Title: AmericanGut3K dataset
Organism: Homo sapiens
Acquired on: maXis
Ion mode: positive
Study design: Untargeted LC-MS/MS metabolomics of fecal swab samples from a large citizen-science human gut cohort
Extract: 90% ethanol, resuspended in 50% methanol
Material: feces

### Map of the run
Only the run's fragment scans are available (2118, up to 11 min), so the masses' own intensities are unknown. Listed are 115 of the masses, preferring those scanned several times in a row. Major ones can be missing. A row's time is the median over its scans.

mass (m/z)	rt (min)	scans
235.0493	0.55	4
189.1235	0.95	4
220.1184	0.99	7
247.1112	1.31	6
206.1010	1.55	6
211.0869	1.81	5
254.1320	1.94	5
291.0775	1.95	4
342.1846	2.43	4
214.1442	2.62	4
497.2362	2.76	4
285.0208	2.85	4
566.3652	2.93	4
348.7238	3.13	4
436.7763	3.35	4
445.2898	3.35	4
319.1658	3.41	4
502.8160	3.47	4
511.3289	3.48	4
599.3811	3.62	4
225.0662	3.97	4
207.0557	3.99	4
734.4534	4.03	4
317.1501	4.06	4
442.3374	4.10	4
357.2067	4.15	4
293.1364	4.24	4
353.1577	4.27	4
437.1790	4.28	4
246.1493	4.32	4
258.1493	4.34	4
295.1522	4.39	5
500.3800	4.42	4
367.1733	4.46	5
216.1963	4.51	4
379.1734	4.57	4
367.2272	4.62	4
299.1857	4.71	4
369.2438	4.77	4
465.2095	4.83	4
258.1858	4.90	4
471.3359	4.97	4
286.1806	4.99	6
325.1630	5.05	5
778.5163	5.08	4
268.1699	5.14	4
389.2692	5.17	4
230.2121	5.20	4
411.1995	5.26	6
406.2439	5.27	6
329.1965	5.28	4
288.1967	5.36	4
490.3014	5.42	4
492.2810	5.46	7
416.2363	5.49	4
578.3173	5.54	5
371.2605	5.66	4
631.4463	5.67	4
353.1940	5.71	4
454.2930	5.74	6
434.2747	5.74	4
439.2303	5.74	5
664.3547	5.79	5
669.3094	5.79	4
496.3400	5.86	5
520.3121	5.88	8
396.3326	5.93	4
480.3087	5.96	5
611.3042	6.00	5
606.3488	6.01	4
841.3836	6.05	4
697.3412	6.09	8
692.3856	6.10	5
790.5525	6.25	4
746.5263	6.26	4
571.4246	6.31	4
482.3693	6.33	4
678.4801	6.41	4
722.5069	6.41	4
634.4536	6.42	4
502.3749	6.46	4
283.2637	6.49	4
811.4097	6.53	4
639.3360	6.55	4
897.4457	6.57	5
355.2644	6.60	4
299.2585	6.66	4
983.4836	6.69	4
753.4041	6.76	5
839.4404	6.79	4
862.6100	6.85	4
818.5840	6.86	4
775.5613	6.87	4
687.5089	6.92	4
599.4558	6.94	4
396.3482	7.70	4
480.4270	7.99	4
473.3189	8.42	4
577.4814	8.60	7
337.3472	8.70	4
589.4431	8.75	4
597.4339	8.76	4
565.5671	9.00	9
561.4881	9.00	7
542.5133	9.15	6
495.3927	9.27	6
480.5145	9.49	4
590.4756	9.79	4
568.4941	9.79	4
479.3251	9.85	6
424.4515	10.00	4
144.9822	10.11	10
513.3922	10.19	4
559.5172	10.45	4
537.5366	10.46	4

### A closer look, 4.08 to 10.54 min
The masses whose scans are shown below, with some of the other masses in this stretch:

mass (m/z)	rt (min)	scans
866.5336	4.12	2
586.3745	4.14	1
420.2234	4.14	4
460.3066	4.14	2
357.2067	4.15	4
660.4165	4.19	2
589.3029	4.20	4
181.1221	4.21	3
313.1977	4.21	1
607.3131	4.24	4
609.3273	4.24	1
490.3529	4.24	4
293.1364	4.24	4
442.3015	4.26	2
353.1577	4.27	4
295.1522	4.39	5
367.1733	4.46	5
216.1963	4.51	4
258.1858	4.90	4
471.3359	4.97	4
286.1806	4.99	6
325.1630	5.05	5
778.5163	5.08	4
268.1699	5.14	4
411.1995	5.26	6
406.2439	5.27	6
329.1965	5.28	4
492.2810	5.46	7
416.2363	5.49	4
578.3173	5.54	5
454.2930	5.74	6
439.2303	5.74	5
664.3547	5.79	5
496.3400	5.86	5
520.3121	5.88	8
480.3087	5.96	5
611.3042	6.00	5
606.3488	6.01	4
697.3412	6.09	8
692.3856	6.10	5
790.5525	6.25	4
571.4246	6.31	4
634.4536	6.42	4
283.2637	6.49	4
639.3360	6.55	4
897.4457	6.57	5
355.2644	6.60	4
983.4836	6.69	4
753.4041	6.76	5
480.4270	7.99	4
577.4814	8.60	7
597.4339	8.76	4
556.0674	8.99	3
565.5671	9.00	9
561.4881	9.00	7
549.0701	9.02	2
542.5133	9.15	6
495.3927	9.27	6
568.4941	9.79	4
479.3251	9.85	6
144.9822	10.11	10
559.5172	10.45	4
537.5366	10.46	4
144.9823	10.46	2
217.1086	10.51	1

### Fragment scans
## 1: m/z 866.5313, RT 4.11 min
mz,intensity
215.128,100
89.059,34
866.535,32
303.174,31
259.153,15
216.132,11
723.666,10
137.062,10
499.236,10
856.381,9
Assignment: C39H80NO19+; most likely C39H76O19 as [M+NH4]+. No structure assigned. A better scan would help confirm this.
Ranked candidates for C39H76O19 [M+NH4]+: O=C(O)CCCCCCCC(=O)OCCOCCOCCOCCOCCOCCOCCOCCOCCOCCOCCOCCOCCOCCOCCO (in silico) 0.17; something else 0.83
Fragment ions: 89.059: C4H9O2+; 215.128: C11H19O4+; 303.174: C22H23O+; 866.535: precursor

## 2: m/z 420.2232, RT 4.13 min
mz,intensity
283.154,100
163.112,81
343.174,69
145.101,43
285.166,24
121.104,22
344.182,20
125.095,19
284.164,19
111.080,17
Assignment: Tentative composition C19H34NO9+.
Fragment ions: 111.080: C7H11O+; 125.095: C8H13O+; 145.101: C11H13+; 163.112: C11H15O+; 283.154: C15H23O5+ (C4H11NO4 lost); 284.164: C18H22NO2+; 343.174: C17H27O7+ (C2H7NO2 lost); 344.182: C17H28O7+•

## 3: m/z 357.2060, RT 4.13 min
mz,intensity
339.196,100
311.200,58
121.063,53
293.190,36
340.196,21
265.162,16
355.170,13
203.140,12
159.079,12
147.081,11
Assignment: Ion formula C22H29O4+; adduct and structure open. A better scan would help confirm this.

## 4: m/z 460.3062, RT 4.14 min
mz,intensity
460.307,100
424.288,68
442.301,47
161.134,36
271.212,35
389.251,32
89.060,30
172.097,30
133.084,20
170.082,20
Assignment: Tentative composition C27H42NO5+.

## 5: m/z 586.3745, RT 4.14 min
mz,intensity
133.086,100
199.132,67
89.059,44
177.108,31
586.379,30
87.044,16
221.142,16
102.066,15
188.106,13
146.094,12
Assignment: Tentative composition C34H52NO7+. The call may need more than this one scan.
Fragment ions: 87.044: C4H7O2+; 188.106: C12H14NO+; 199.132: C11H19O3+; 221.142: C13H19NO2+•; 586.379: precursor

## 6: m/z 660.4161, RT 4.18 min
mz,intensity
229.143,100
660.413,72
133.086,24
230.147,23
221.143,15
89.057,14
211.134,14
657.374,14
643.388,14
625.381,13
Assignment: Tentative composition C30H62NO14+. A better scan would help confirm this.
Fragment ions: 133.086: C6H13O3+; 211.134: C12H19O3+; 229.143: C12H21O4+; 643.388: C30H59O14+ (NH3 lost); 660.413: precursor

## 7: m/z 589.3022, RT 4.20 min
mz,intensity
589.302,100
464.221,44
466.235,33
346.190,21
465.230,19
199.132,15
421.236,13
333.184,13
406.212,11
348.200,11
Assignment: C33H41N4O6+; most likely C33H40N4O6 as [M+H]+. No structure assigned. Likely class: Tetrapyrroles and derivatives. A better scan would help confirm this.
Fragment ions: 199.132: C11H19O3+; 333.184: C23H25O2+; 346.190: C22H24N3O+; 406.212: C24H28N3O3+ (C9H13NO3 lost); 421.236: C27H33O4+ (C6H8N4O2 lost); 464.221: C31H30NO3+; 465.230: C31H31NO3+•; 589.302: precursor

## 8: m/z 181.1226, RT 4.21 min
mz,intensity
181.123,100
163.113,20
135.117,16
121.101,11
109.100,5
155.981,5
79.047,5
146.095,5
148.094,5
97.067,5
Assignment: C11H17O2+; most likely C11H16O2 as [M+H]+. No structure assigned.

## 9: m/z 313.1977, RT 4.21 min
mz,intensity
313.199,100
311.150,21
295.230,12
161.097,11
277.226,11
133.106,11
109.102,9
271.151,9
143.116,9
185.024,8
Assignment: Mass differences fit C3H6 to 271.151.

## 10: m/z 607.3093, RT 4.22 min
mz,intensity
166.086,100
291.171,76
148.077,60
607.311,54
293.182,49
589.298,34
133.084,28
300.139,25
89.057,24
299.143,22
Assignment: Mass differences fit H2O to 589.298. Fragments with one fitting formula: 166.086 C9H12NO2+.

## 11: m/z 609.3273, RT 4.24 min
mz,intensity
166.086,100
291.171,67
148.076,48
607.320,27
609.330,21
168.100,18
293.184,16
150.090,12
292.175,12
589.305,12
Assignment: C33H45N4O7+; most likely C33H44N4O7 as [M+H]+. No structure assigned.
Fragment ions: 148.076: C9H10NO+; 150.090: C9H12NO+; 166.086: C9H12NO2+; 168.100: C7H12N4O+•; 609.330: precursor

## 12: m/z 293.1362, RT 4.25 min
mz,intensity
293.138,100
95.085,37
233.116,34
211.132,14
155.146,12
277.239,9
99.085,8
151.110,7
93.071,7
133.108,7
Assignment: Fragments with one fitting formula: 95.085 C7H11+.

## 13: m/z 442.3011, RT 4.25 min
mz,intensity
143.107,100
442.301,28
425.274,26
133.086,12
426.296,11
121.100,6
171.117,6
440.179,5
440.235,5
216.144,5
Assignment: Tentative composition C20H44NO9+. This ion alone may not settle the call.
Fragment ions: 133.086: C6H13O3+; 143.107: C8H15O2+; 171.117: C13H15+; 425.274: C20H41O9+ (NH3 lost); 442.301: precursor

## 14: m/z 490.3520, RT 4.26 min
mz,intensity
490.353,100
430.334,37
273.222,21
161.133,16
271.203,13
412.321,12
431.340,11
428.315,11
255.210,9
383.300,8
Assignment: Ion formula C29H48NO5+; adduct and structure open. A better scan would help confirm this.

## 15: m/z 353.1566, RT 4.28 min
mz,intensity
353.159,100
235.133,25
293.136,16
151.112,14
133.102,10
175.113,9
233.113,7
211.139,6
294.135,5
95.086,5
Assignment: Mass differences fit C2H4O2 to 293.136.

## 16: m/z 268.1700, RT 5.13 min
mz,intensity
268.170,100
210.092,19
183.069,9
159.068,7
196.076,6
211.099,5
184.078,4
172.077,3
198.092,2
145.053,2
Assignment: C18H22NO+; most likely C18H21NO as [M+H]+. No structure assigned. A better scan would help confirm this.
Ranked candidates for C18H21NO [M+H]+: CCCC(C)=C1CC1c1[nH]c2ccccc2c(=O)c1C 0.11; CCCCC=C1CC1c1[nH]c2ccccc2c(=O)c1C 0.04; 4-but-3-enyl-3-[(Z)-pent-3-en-2-yl]-2H-isoquinolin-1-one, C=CCCc1c(C(C)C=CC)[nH]c(=O)c2ccccc12 0.03; something else 0.82
Fragment ions: 145.053: C9H7NO+•; 159.068: C10H9NO+•; 196.076: C13H10NO+ (C5H12 lost); 198.092: C13H12NO+ (C5H10 lost); 210.092: C14H12NO+ (C4H10 lost); 211.099: C14H13NO+•; 268.170: precursor

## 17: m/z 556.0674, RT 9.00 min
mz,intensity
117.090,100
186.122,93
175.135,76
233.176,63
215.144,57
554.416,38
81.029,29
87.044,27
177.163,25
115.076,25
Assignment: Fragments with one fitting formula: 87.044 C4H7O2+.

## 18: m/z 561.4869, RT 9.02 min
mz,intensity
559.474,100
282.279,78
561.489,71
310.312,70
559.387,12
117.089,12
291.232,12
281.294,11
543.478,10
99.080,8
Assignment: Tentative composition C36H65O4+. A better scan would help confirm this.

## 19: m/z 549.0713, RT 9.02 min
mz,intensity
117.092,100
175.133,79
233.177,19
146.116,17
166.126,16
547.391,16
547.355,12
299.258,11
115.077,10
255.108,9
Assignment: Unassigned.

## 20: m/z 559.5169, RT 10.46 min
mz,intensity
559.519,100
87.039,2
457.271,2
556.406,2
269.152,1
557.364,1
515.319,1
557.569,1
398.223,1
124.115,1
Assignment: Tentative composition C34H68N2NaO2+. This ion alone may not settle the call.

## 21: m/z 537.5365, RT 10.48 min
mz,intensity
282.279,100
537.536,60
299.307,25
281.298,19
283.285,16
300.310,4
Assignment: C34H69N2O2+; most likely C34H68N2O2 as [M+H]+. No structure assigned. A better scan would help confirm this.
Ranked candidates for C34H68N2O2 [M+H]+: N-[2-(hexadecanoylamino)ethyl]hexadecanamide, CCCCCCCCCCCCCCCC(=O)NCCNC(=O)CCCCCCCCCCCCCCC 0.45; something else 0.55
Fragment ions: 282.279: C18H36NO+; 537.536: precursor

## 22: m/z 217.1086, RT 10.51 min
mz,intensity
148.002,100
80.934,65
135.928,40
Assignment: Likely inorganic or metal-containing ion. A better scan would help confirm this.

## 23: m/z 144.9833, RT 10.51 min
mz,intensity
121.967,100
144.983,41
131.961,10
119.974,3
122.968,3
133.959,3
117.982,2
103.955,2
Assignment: Likely inorganic or metal-containing ion.

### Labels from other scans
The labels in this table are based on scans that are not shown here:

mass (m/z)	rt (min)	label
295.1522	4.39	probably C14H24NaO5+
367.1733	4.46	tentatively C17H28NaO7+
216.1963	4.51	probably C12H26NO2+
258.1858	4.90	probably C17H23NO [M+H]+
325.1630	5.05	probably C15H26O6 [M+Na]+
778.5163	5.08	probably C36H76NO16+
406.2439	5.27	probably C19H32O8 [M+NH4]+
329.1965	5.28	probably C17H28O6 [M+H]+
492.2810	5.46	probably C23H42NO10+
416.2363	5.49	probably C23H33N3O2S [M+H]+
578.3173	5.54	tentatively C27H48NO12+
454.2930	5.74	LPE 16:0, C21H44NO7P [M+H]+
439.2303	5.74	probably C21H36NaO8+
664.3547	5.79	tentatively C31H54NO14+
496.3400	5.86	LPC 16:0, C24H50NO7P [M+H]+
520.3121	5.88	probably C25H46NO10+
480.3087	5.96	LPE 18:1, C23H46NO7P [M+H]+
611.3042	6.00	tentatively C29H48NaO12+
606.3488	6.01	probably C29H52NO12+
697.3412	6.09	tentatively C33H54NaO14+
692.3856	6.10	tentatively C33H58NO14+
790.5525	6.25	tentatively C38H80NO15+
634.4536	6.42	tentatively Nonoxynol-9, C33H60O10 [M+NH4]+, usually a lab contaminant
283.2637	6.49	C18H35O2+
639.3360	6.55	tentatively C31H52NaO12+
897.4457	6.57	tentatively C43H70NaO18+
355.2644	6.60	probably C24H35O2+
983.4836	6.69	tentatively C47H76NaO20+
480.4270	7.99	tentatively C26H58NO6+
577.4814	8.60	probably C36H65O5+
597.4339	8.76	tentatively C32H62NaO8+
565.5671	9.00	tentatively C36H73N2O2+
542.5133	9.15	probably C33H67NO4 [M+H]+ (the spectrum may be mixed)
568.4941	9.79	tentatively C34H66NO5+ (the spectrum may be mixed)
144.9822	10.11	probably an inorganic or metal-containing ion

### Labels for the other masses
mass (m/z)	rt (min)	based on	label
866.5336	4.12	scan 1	probably C39H76O19 [M+NH4]+, in a PEG-type series, so probably a contaminant
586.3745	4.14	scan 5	tentatively C34H52NO7+
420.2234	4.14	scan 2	tentatively C19H34NO9+
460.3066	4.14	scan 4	tentatively C27H42NO5+
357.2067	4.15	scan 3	probably C22H29O4+
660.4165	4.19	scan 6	tentatively C30H62NO14+
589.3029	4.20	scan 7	probably C33H40N4O6 [M+H]+
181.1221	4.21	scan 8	probably C11H16O2 [M+H]+
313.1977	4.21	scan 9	not assigned
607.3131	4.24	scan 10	not assigned
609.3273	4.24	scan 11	probably C33H44N4O7 [M+H]+
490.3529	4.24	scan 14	probably C29H48NO5+
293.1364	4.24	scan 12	not assigned
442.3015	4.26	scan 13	tentatively C20H44NO9+
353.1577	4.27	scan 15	not assigned
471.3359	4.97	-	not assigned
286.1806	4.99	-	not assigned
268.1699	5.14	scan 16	probably C18H21NO [M+H]+
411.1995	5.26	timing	probably [M+Na]+ of the molecule that gives 406.2439 (C19H32O8)
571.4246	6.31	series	probably a PEG-type polymer or detergent, in a series 44.026 Da apart in neutral mass
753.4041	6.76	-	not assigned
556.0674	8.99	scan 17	not assigned
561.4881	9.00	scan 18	tentatively C36H65O4+
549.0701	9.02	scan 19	not assigned
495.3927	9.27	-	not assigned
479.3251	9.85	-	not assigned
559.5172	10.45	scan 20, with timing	probably [M+Na]+ of the molecule that gives 537.5366 (C34H68N2O2)
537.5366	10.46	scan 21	probably C34H68N2O2 [M+H]+
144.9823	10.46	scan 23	probably an inorganic or metal-containing ion
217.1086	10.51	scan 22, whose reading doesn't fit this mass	not assigned

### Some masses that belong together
- At 5.27 min, 2 masses probably come from one molecule, C19H32O8: 406.2439 [M+NH4]+ and 411.1995 [M+Na]+.
- At 10.46 min, 2 masses probably come from one molecule, C34H68N2O2: 537.5366 [M+H]+ and 559.5172 [M+Na]+.